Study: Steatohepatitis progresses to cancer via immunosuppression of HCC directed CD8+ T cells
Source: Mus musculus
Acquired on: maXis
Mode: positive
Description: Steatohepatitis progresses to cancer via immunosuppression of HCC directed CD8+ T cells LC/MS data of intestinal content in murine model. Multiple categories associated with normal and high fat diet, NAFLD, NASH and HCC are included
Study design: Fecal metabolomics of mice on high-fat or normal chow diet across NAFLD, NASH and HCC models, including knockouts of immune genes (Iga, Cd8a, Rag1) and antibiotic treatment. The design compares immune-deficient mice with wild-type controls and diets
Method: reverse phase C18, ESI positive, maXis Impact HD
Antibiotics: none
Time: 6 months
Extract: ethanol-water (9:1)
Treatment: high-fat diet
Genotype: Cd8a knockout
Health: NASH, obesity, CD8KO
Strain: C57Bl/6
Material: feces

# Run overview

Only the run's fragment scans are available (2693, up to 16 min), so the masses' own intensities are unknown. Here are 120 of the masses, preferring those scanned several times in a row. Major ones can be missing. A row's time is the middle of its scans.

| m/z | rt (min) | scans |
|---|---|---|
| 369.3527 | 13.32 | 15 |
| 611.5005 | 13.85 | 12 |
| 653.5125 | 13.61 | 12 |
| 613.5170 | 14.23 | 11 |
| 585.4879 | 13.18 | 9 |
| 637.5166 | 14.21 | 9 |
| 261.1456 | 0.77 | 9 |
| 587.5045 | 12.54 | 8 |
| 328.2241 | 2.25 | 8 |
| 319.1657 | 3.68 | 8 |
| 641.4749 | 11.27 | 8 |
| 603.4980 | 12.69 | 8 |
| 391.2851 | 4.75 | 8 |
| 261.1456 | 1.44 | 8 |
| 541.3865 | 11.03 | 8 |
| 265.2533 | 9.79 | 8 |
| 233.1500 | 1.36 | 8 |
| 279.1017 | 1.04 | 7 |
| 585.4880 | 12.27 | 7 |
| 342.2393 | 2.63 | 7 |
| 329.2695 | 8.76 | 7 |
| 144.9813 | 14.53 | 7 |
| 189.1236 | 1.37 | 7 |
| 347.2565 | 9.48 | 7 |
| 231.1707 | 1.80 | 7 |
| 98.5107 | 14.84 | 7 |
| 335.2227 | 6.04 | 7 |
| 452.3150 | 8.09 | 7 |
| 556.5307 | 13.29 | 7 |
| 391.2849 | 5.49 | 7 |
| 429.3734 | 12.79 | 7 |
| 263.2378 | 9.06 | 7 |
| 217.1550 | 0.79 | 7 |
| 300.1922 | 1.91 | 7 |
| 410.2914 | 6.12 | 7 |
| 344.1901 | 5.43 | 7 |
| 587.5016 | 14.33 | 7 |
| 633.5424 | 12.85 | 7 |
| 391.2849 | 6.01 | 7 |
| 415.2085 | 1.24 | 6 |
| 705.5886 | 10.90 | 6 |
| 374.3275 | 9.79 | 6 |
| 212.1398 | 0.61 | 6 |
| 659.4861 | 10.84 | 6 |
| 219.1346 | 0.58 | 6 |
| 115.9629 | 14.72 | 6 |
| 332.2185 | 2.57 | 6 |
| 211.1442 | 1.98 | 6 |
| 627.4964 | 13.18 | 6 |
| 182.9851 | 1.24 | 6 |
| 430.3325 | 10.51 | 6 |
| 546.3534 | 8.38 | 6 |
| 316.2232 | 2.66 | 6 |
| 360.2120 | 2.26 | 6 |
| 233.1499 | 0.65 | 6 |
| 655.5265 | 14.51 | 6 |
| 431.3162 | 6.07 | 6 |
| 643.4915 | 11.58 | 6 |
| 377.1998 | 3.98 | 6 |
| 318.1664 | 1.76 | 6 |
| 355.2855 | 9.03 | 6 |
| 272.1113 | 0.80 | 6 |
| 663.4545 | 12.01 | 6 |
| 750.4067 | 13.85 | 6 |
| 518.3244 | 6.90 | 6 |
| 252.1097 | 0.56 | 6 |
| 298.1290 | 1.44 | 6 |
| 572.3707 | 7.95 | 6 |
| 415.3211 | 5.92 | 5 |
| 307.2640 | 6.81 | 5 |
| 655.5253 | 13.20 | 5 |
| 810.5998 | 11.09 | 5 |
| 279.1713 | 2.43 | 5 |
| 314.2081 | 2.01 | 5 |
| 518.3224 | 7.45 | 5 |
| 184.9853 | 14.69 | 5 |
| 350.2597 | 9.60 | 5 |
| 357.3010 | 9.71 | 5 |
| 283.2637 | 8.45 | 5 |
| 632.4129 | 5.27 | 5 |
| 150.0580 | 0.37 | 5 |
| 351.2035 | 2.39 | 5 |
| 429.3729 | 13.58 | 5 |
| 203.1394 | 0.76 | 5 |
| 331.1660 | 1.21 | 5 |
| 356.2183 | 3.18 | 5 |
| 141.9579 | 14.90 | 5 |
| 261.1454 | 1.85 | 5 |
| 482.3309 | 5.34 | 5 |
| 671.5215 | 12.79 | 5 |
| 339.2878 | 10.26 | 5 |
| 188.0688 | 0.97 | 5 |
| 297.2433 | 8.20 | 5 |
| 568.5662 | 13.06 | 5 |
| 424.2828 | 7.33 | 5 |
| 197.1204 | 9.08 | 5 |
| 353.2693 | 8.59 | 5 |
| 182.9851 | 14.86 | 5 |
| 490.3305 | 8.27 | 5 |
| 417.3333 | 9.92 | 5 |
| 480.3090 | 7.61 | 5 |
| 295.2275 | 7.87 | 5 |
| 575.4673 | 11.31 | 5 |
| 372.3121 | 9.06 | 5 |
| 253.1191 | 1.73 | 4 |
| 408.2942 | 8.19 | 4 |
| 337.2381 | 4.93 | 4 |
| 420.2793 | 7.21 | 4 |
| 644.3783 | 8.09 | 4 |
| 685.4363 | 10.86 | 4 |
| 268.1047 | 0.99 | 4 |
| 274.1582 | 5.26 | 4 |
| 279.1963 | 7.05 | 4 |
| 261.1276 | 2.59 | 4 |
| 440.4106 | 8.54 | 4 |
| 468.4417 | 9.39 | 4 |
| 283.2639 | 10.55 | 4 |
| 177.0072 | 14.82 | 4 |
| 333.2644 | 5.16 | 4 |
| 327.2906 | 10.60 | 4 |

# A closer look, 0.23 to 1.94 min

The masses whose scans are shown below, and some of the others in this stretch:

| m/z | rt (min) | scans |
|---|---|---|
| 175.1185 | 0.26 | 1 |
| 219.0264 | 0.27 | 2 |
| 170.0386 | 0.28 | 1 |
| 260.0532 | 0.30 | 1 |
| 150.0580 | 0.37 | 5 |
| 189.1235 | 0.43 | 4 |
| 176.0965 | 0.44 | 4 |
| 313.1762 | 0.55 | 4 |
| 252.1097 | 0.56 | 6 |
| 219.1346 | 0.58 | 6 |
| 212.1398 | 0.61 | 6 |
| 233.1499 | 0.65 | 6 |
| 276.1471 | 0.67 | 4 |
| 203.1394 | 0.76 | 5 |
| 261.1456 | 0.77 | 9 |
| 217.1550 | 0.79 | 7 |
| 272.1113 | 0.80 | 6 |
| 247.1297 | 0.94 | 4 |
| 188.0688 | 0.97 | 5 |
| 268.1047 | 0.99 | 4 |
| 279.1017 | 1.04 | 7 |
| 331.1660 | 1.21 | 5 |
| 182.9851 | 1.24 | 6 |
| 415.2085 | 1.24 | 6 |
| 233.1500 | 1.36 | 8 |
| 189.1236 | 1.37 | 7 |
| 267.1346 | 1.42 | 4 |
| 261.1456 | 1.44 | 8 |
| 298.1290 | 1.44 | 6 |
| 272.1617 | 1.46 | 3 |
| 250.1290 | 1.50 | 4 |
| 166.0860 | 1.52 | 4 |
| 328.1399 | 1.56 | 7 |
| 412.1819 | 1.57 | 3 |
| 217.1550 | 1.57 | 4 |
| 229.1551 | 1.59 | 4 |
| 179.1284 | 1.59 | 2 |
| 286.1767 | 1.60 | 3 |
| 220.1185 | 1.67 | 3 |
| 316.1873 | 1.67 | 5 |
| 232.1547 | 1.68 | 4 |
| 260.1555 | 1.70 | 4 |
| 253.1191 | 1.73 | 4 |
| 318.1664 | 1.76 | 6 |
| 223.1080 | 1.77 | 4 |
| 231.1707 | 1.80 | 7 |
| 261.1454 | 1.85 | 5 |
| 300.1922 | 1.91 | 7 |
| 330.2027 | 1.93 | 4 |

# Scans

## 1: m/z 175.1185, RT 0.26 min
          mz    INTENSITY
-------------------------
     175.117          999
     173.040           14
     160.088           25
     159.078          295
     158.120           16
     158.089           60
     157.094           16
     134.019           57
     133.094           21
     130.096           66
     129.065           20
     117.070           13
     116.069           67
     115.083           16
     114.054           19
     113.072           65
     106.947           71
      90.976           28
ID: Composition C6H15N4O2+; not identified further. This scan alone may not settle the call.

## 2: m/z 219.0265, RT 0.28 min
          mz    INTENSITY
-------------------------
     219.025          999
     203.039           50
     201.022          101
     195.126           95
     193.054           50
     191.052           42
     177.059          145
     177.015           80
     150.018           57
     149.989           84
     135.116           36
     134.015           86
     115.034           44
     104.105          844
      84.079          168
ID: Reads as inorganic or metal-containing ion. This scan alone may not settle the call.

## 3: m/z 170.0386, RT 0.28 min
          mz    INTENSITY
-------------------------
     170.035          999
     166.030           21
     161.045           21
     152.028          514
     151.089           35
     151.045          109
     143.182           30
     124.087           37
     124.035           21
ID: Tentative formulas, best first: C6H8N3OS+ 0.11. Mass differences fit H2O to 152.028.

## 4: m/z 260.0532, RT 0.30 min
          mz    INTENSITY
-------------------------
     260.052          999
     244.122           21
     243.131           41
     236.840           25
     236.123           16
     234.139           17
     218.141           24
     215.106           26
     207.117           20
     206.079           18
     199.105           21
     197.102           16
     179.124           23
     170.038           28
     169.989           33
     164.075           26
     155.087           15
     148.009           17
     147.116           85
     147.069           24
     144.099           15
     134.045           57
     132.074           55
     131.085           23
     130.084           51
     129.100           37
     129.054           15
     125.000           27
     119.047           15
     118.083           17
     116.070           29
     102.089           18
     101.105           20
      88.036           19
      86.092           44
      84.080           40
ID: Best ion formula, uncertain: C6H15NO8P+. This scan alone may not settle the call.

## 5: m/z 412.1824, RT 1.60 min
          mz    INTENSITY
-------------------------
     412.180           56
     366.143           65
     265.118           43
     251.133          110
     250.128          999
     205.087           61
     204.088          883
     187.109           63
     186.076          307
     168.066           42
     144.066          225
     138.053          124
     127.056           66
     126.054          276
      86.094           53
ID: C16H30NO11+; most likely C16H29NO11 as [M+H]+. No structure assigned. Class: Organooxygen compounds. This scan alone may not settle the call.
Candidates for C16H29NO11 [M+H]+, with the chance of each: 0.10 CCOC1OC(CO)C(O)C(OC2OC(CO)C(O)C(O)C2O)C1NC(C)=O (in silico) | 0.06 CCOC1OC(CO)C(O)C(OC2OC(CO)C(O)C(O)C2NC(C)=O)C1O | 0.84 none of these
Peak formulas, by exact mass: 126.054 C6H8NO2+ | 186.076 C8H12NO4+ | 250.128 C10H20NO6+ (loss of C6H10O5) | 412.180 C16H30NO11+ (precursor)

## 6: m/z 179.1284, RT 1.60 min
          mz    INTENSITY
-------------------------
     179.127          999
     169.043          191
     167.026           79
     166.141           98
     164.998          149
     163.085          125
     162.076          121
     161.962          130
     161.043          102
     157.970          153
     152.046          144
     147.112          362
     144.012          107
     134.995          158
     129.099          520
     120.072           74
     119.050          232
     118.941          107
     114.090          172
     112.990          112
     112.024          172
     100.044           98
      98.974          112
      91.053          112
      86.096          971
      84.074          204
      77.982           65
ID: Low-mass fragments fit 86.096 C5H12N+.

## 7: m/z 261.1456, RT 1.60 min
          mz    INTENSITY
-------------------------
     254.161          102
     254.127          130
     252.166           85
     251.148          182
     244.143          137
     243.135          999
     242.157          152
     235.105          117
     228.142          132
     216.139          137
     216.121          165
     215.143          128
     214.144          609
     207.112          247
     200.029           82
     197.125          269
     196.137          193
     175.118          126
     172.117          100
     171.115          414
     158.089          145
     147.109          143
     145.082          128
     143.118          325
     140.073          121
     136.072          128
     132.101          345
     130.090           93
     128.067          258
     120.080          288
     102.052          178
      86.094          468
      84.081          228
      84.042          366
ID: Composition C11H21N2O5+; not identified further. This scan alone may not settle the call.

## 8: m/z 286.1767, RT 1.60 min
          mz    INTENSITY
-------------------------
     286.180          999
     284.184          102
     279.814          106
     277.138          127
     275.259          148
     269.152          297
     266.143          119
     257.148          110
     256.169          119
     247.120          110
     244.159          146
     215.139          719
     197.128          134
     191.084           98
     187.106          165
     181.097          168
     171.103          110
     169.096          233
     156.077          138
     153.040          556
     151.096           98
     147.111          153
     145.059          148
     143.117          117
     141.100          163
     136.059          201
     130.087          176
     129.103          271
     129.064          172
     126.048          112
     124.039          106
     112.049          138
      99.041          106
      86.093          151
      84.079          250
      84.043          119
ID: Low-mass fragments fit 145.059 C5H9N2O3+, 130.087 C6H12NO2+, 124.039 C6H6NO2+.

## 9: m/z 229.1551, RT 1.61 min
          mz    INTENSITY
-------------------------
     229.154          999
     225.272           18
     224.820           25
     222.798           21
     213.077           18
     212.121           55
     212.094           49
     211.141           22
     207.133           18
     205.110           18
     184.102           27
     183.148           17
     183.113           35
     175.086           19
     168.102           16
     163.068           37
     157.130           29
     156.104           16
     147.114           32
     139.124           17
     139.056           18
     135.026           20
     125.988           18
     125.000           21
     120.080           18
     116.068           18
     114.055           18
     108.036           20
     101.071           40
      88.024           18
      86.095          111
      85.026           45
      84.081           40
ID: Best ion formula, uncertain: C11H21N2O3+. Possibly formed in the source.

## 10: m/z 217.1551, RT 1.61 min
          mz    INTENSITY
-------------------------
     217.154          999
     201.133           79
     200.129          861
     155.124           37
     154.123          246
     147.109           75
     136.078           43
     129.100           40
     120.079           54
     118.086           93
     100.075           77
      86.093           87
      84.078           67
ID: Composition C10H21N2O3+; not identified further. This scan alone may not settle the call.

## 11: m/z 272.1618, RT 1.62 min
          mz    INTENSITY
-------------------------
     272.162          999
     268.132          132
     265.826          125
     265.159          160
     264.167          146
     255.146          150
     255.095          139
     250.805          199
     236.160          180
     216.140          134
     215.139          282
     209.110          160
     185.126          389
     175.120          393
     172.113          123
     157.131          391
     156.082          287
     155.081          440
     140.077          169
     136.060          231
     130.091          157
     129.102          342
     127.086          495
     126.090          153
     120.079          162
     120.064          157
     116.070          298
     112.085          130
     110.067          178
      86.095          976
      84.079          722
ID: Low-mass fragments fit 129.102 C6H13N2O+, 116.070 C5H10NO2+.

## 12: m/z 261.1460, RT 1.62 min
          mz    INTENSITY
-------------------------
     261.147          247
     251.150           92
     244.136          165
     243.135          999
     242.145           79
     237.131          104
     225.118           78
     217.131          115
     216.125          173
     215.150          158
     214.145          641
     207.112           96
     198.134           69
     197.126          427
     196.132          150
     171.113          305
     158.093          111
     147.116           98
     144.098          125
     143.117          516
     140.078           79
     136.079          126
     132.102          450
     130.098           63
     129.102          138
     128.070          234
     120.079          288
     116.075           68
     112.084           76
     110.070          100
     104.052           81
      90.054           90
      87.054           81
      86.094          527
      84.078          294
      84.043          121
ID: Composition C11H21N2O5+; not identified further. This scan alone may not settle the call.

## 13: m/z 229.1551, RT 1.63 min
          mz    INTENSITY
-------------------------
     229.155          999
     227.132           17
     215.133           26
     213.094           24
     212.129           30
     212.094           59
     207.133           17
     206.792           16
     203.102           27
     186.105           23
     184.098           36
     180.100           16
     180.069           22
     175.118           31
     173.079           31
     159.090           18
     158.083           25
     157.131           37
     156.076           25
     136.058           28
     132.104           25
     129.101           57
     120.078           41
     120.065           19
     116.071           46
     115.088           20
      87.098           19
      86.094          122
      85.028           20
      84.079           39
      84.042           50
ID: Composition C11H21N2O3+; not identified further. This scan alone may not settle the call.

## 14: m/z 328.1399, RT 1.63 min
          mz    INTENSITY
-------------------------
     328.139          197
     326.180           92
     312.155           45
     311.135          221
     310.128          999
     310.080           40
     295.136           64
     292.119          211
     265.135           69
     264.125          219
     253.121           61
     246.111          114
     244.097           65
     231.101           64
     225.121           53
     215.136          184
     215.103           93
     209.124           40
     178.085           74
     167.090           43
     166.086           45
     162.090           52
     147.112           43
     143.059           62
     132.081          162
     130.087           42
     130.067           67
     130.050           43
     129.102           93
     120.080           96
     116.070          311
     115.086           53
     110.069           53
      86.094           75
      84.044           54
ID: C15H22NO7+; most likely C15H21NO7 as [M+H]+. No structure assigned.
Peak formulas, by exact mass: 84.044 C4H6NO+ | 116.070 C5H10NO2+ | 120.080 C8H10N+ | 130.050 C5H8NO3+ (loss of C10H14O4) | 132.081 C9H10N+ (loss of C6H12O7) | 162.090 C10H12NO+ (loss of C5H10O6) | 166.086 C9H12NO2+ (loss of C6H10O5) | 167.090 C6H15O5+ (loss of C9H7NO2) | 178.085 C10H12NO2+ (loss of C5H10O5) | 231.101 C14H15O3+ | 244.097 C14H14NO3+ | 246.111 C14H16NO3+ | 310.128 C15H20NO6+ (loss of H2O) | 311.135 C15H21NO6+• | 328.139 C15H22NO7+ (precursor)

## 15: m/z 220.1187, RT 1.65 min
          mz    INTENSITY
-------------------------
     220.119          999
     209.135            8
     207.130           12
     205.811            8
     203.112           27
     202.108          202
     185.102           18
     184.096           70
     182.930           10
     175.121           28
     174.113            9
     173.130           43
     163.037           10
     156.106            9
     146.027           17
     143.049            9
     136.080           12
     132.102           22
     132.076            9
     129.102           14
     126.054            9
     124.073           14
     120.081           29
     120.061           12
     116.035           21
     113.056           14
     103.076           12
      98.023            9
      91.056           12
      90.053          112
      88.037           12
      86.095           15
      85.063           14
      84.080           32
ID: [M+H]+ of C9H17NO5, probably pantothenic acid, CC(C)(CO)C(O)C(=O)NCCC(=O)O. This scan alone may not settle the call.
Candidates for C9H17NO5 [M+H]+, with the chance of each: 0.74 pantothenic acid, CC(C)(CO)C(O)C(=O)NCCC(=O)O | 0.04 3-[(3,5-dihydroxy-3-methylpentanoyl)amino]propanoic acid, CC(O)(CCO)CC(=O)NCCC(=O)O | 0.22 none of these
Peak formulas, by exact mass: 84.080 C5H10N+ (loss of C4H8O5) | 98.023 C4H4NO2+ | 120.081 C8H10N+ | 126.054 C6H8NO2+ | 132.102 C6H14NO2+ (loss of C3H4O3) | 184.096 C9H14NO3+ (loss of 2 H2O) | 202.108 C9H16NO4+ (loss of H2O) | 220.119 C9H18NO5+ (precursor)

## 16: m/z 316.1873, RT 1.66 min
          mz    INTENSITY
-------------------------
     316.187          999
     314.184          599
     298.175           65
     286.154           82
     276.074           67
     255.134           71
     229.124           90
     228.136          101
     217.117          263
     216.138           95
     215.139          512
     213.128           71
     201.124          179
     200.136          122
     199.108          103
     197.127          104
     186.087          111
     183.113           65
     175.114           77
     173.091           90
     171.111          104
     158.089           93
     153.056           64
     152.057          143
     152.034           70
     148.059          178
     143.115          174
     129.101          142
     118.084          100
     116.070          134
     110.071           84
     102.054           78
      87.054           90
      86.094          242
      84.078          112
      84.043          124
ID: Best ion formula, uncertain: C14H26N3O5+.
Peak formulas, by exact mass: 87.054 C3H7N2O+ | 102.054 C4H8NO2+ | 110.071 C5H8N3+ | 116.070 C5H10NO2+ | 129.101 C6H13N2O+ (loss of C8H13NO4) | 148.059 C5H10NO4+ (loss of C9H16N2O) | 152.034 C7H6NO3+ | 152.057 C7H8N2O2+• | 153.056 C11H7N+• | 171.111 C8H15N2O2+ (loss of C6H11NO3) | 173.091 C7H13N2O3+ (loss of C7H13NO2) | 183.113 C9H15N2O2+ (loss of C5H11NO3) | 186.087 C7H12N3O3+ (loss of C7H14O2) | 197.127 C10H17N2O2+ (loss of C4H9NO3) | 199.108 C9H15N2O3+ (loss of C5H11NO2) | 201.124 C12H15N3+• | 215.139 C10H19N2O3+ (loss of C4H7NO2) | 217.117 C9H17N2O4+ (loss of C5H9NO) | 255.134 C12H19N2O4+ (loss of C2H7NO) | 298.175 C14H24N3O4+ (loss of H2O) | 316.187 C14H26N3O5+ (precursor)

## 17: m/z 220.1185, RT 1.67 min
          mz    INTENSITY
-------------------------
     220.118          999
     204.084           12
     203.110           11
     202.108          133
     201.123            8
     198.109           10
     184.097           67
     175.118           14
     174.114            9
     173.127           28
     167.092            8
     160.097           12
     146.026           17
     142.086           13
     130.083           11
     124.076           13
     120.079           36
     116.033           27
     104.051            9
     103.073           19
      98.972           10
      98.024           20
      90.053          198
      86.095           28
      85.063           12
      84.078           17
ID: Composition C9H18NO5+; not identified further. This scan alone may not settle the call.

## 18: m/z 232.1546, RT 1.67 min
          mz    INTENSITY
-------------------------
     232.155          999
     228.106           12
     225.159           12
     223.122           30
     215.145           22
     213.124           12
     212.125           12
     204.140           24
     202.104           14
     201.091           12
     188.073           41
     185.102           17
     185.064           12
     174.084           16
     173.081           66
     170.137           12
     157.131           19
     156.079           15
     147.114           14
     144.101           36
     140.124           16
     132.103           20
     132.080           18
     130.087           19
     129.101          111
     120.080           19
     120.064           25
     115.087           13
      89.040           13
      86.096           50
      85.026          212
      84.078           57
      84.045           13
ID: Best ion formula, uncertain: C11H22NO4+.

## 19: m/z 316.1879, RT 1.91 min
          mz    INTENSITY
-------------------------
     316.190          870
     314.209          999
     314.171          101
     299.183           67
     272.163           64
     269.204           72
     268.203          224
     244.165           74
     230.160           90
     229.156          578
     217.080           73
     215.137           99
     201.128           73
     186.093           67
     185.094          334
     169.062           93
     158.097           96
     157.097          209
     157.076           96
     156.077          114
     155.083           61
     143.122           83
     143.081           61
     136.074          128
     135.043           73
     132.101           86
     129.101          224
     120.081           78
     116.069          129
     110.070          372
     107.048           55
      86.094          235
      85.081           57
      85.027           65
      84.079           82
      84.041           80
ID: Low-mass fragments fit 143.081 C6H11N2O2+, 120.081 C8H10N+, 116.069 C5H10NO2+.

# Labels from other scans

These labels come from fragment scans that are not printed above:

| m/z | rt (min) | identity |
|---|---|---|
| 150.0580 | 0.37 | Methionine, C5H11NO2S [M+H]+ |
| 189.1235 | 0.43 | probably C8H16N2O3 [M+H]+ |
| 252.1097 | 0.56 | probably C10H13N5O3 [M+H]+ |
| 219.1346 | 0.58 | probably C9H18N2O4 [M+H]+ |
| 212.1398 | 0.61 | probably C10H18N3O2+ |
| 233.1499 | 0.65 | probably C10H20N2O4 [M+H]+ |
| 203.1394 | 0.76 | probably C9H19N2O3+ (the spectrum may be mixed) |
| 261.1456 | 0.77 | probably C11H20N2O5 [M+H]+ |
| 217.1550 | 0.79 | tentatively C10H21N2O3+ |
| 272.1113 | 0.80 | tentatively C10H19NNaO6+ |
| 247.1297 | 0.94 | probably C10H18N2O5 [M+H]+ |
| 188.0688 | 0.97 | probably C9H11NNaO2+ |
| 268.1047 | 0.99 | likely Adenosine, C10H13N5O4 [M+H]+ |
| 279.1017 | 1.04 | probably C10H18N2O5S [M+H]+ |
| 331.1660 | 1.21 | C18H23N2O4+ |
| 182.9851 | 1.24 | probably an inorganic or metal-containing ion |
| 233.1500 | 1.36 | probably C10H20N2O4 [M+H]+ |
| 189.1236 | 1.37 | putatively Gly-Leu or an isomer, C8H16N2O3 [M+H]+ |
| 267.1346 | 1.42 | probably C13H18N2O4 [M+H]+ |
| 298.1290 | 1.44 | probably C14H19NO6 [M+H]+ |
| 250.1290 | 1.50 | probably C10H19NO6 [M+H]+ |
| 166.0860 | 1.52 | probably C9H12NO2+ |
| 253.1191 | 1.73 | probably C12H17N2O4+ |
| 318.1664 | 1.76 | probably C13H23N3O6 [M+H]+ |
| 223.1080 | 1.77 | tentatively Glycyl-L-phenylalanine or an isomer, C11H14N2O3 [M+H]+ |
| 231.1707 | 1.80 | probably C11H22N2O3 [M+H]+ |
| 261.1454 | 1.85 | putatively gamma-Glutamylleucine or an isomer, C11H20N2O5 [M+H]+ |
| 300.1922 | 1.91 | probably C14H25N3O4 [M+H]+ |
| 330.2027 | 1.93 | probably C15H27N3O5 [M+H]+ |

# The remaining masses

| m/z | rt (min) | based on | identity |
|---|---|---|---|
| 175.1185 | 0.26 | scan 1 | probably C6H15N4O2+ |
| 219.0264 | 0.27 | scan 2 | probably an inorganic or metal-containing ion |
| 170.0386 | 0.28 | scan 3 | not assigned |
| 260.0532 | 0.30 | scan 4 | tentatively C6H15NO8P+ |
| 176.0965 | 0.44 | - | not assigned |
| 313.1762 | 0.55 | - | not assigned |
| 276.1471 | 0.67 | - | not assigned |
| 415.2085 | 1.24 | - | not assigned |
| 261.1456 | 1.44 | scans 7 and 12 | probably C11H21N2O5+ |
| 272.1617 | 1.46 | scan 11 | not assigned |
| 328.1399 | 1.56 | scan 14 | probably C15H21NO7 [M+H]+ |
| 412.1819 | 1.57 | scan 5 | probably C16H29NO11 [M+H]+ |
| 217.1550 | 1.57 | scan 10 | probably C10H21N2O3+ |
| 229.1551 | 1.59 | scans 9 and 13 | tentatively C11H21N2O3+ |
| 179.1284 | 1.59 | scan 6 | not assigned |
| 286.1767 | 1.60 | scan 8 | not assigned |
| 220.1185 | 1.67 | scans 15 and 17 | likely pantothenic acid, C9H17NO5 [M+H]+ |
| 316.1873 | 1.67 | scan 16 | tentatively C14H26N3O5+ |
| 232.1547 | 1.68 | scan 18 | tentatively C11H22NO4+ |
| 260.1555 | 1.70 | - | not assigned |